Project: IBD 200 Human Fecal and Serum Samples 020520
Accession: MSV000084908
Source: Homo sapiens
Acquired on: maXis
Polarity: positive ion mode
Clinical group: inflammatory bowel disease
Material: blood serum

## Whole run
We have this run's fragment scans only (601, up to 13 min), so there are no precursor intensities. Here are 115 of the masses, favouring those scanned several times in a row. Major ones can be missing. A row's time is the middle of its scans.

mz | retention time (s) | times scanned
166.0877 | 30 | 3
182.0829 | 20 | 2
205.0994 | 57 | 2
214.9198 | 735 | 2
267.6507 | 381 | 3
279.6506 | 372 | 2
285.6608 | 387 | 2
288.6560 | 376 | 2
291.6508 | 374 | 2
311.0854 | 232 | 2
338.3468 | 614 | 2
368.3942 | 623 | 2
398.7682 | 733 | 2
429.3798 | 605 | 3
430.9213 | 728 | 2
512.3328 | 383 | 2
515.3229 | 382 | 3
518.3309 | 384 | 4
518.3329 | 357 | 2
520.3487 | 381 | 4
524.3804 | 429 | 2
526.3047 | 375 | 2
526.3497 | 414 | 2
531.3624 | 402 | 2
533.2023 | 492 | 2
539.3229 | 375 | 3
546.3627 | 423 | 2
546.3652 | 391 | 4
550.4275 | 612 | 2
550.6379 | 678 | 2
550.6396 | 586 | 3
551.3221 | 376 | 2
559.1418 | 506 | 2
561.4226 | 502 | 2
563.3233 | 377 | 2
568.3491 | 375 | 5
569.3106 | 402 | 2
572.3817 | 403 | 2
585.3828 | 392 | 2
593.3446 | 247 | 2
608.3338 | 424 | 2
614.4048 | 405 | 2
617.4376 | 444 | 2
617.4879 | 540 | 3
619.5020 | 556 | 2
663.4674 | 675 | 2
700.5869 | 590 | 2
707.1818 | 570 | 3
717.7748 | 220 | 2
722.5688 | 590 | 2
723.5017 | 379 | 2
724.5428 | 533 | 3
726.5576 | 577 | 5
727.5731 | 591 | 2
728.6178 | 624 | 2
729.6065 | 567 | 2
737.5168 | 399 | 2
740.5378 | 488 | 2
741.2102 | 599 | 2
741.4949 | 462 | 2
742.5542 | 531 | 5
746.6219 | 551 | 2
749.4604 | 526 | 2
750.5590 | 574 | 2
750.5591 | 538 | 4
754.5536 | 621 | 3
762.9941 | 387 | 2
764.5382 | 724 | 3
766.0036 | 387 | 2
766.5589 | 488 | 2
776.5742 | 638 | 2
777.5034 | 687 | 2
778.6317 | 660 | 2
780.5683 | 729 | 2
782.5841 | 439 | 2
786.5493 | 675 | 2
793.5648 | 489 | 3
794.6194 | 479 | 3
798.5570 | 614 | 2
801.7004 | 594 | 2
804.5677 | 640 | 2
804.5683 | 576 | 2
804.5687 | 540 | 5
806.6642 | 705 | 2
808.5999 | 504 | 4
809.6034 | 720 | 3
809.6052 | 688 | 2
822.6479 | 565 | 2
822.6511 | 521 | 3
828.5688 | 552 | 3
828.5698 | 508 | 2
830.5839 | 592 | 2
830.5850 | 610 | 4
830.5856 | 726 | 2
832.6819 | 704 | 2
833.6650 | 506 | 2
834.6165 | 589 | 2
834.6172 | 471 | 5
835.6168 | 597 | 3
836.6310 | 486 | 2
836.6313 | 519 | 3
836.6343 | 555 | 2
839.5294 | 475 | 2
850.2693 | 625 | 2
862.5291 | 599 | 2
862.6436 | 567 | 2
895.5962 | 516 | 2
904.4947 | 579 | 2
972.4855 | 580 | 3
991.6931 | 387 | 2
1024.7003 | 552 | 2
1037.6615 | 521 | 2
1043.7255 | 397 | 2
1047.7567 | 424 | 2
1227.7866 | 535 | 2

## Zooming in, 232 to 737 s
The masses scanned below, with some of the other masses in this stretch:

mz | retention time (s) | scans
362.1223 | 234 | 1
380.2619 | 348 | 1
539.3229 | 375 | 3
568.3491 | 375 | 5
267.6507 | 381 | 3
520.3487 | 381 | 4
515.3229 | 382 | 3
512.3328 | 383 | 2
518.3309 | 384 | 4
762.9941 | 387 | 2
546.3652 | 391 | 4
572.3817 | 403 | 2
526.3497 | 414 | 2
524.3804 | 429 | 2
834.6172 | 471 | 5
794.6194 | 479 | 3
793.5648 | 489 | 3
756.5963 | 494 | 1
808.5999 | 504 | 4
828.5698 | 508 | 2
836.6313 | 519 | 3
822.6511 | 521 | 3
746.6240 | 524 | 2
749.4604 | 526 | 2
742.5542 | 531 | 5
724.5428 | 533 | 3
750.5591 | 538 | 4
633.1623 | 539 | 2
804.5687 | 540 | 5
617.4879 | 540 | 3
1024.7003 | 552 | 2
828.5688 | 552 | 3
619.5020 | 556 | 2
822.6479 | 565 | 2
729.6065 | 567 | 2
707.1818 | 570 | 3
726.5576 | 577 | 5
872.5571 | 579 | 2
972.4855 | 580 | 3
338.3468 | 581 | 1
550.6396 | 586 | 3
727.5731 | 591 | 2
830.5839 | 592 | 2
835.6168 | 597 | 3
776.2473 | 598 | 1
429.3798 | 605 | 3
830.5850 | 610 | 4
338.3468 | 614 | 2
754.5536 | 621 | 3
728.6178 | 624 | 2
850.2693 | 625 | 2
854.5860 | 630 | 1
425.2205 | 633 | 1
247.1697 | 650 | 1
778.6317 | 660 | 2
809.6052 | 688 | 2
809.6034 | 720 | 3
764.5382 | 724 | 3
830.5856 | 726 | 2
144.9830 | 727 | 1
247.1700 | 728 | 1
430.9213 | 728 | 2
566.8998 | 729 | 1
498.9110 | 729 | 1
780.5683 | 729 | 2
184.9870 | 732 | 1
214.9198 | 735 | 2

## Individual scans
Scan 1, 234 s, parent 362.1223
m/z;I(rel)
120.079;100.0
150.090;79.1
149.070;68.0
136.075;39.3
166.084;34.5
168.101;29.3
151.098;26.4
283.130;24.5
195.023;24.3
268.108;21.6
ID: [M+H]+ of C17H19N3O4S, probably Omeprazole sulfone, COc1ccc2nc(S(=O)(=O)Cc3ncc(C)c(OC)c3C)[nH]c2c1. Likely class: Benzimidazoles.
Ranked candidates for C17H19N3O4S [M+H]+: Omeprazole sulfone, COc1ccc2nc(S(=O)(=O)Cc3ncc(C)c(OC)c3C)[nH]c2c1 0.90; not listed 0.10
Annotated peaks: m/z 120.079 C8H10N+; m/z 136.075 C8H10NO+ from *c1ncc(C)c(OC)c1C; m/z 149.070 C8H9N2O+ from *c1nc2ccc(OC)cc2[nH]1; m/z 150.090 C9H12NO+ from *Cc1ncc(C)c(OC)c1C; m/z 166.084 C4H12N3O4+ (C13H8S lost); m/z 168.101 C9H14NO2+ (C8H6N2O2S lost)

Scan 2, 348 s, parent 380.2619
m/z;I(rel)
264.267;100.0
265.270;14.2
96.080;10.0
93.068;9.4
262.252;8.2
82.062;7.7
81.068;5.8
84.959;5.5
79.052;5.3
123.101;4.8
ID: Likely the lipid SPBP 18:1;O2 (C18H38NO5P, [M+H]+).

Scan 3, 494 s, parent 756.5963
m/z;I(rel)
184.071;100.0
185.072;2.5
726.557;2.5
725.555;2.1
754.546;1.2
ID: Tentative composition C43H83NO7P+.

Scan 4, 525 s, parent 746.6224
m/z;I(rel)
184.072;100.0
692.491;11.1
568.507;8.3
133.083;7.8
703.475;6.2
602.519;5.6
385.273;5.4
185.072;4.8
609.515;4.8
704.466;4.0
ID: Tentative composition C41H85N3O6P+. This ion alone may not settle the call.

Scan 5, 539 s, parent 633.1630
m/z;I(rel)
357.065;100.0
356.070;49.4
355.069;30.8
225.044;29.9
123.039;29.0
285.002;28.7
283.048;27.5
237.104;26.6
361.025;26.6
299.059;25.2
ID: Reads as siloxane background ion. A better scan would help confirm this.

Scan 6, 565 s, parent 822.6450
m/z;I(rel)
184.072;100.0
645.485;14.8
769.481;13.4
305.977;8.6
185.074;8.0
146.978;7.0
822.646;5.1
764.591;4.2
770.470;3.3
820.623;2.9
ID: Likely the lipid PC O-40:5 (C48H88NO7P, [M+H]+).
Annotated peaks: m/z 645.485 C36H70O7P+ (C12H19N lost); m/z 764.591 C45H83NO6P+ (C3H6O lost); m/z 822.646 precursor

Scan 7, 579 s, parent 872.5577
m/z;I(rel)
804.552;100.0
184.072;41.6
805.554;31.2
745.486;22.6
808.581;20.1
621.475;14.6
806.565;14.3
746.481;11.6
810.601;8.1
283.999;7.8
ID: A weak lead: PC 40:6, C48H84NO8P, [M+K]+.

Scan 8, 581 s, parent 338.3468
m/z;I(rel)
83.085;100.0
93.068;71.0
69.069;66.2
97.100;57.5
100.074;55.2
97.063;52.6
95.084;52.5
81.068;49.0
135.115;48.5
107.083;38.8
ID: C22H44NO+; most likely C22H43NO as [M+H]+. No structure assigned.
Annotated peaks: m/z 69.069 C5H9+; m/z 81.068 C6H9+; m/z 83.085 C6H11+; m/z 93.068 C7H9+; m/z 95.084 C7H11+; m/z 97.063 C6H9O+; m/z 97.100 C7H13+; m/z 135.115 C10H15+

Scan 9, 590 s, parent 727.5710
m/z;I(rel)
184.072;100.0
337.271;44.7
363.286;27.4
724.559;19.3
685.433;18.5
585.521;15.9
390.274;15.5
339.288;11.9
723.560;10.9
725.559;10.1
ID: A weak lead: SM 36:3;O2, C41H79N2O6P, [M+H]+.

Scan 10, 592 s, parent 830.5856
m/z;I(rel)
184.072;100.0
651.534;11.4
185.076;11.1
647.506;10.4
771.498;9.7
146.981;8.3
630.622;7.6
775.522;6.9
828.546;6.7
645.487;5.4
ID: Tentative composition C45H85NO10P+.

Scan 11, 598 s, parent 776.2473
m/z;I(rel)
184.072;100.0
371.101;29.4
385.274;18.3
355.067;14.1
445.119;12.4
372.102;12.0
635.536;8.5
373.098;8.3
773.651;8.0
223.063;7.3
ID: Reads as siloxane background ion. A better scan would help confirm this.

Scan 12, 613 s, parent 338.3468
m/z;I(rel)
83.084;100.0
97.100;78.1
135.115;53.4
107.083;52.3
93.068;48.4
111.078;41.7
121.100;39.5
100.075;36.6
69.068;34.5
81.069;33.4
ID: C22H44NO+; most likely C22H43NO as [M+H]+. No structure assigned. Likely class: Fatty Acyls.
Annotated peaks: m/z 69.068 C5H9+; m/z 81.069 C6H9+; m/z 83.084 C6H11+; m/z 93.068 C7H9+; m/z 97.100 C7H13+; m/z 100.075 C5H10NO+; m/z 121.100 C9H13+; m/z 135.115 C10H15+

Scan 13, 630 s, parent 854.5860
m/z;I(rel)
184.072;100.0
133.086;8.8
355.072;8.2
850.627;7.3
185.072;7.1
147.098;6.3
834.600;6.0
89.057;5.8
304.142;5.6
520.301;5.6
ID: A weak lead: PS 41:4, C47H84NO10P, [M+H]+.
Annotated peaks: m/z 520.301 C25H47NO8P+

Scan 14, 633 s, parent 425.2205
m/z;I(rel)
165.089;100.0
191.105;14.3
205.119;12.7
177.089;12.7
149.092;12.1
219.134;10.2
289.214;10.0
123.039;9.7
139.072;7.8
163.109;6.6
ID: Reads as siloxane background ion. A better scan would help confirm this.

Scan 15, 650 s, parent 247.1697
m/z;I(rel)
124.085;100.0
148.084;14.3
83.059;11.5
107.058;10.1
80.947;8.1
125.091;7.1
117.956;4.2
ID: Tentative composition C12H19N6+.
Annotated peaks: m/z 83.059 C4H7N2+ (C8H12N4 lost); m/z 124.085 C6H10N3+ (C6H9N3 lost)

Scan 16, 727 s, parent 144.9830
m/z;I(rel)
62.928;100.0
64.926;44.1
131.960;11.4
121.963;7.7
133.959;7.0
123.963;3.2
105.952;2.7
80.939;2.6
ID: Reads as inorganic or metal-containing ion.

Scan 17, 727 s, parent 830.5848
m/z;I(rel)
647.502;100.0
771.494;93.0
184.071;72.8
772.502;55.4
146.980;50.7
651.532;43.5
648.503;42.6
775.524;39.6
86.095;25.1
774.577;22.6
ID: Tentative composition C45H85NO10P+.
Annotated peaks: m/z 86.095 C5H12N+

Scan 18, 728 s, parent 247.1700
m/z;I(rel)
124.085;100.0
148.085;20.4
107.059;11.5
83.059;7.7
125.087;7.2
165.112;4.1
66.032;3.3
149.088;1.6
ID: Tentative composition C12H19N6+.
Annotated peaks: m/z 83.059 C4H7N2+ (C8H12N4 lost); m/z 107.059 C6H7N2+ (C6H12N4 lost); m/z 124.085 C6H10N3+ (C6H9N3 lost); m/z 165.112 C8H13N4+ (C4H6N2 lost)

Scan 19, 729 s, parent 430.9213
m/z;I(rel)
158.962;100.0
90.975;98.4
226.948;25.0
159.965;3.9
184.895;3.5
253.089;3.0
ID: Reads as inorganic or metal-containing ion.

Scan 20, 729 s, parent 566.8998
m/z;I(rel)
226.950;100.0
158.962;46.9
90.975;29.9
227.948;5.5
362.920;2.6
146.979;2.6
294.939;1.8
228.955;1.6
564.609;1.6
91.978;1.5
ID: Reads as inorganic or metal-containing ion.

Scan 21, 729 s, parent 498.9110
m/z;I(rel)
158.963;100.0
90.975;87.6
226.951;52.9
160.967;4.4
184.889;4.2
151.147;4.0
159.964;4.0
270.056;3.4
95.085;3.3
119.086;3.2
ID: Reads as inorganic or metal-containing ion.

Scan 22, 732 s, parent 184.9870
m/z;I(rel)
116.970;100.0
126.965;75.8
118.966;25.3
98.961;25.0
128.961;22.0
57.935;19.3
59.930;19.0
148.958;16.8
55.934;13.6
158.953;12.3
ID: Reads as inorganic or metal-containing ion.

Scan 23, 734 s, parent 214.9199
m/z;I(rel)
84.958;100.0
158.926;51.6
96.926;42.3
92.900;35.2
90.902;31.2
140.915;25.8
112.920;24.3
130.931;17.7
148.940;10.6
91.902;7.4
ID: Reads as inorganic or metal-containing ion.

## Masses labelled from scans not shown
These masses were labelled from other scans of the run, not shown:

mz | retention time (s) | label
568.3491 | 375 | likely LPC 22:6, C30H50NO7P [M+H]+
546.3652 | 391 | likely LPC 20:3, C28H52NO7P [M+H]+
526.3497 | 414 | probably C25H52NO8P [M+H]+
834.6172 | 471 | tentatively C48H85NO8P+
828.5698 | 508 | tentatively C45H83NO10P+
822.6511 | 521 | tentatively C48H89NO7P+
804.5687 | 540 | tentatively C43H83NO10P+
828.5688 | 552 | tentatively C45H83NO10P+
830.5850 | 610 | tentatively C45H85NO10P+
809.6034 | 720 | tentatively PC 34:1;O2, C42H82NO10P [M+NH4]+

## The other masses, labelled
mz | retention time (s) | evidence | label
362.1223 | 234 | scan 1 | likely Omeprazole sulfone, C17H19N3O4S [M+H]+
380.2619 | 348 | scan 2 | likely SPBP 18:1;O2, C18H38NO5P [M+H]+
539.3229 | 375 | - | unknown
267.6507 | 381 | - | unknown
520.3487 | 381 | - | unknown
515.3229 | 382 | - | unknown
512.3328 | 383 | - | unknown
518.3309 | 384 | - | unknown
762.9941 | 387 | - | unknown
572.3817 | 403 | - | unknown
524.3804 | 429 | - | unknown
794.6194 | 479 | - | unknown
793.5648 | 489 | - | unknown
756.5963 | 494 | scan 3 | tentatively C43H83NO7P+
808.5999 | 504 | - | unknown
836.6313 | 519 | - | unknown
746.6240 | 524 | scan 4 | tentatively C41H85N3O6P+
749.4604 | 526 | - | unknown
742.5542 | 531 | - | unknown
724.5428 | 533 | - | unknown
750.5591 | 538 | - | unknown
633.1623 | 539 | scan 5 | probably a siloxane background ion
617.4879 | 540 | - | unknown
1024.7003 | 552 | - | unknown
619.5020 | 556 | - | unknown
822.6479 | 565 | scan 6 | likely PC O-40:5, C48H88NO7P [M+H]+
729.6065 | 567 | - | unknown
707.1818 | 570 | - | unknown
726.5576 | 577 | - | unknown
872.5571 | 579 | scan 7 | tentatively PC 40:6, C48H84NO8P [M+K]+
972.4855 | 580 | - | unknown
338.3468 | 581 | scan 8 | probably C22H43NO [M+H]+
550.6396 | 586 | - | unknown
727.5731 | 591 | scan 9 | tentatively SM 36:3;O2, C41H79N2O6P [M+H]+
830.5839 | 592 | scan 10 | tentatively C45H85NO10P+
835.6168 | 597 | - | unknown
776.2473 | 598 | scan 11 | probably a siloxane background ion
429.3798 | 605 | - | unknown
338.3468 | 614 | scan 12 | probably C22H43NO [M+H]+
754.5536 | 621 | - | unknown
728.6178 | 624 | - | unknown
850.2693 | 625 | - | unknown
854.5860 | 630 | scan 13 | tentatively PS 41:4, C47H84NO10P [M+H]+
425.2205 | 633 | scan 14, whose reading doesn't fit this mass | unknown
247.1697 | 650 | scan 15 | tentatively C12H19N6+
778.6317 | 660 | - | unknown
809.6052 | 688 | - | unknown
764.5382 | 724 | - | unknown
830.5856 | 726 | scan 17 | tentatively C45H85NO10P+
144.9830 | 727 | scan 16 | probably an inorganic or metal-containing ion
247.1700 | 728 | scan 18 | tentatively C12H19N6+
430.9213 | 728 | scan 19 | probably an inorganic or metal-containing ion
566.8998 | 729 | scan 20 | probably an inorganic or metal-containing ion
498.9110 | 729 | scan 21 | probably an inorganic or metal-containing ion
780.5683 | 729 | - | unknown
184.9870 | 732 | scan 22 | probably an inorganic or metal-containing ion
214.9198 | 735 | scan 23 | probably an inorganic or metal-containing ion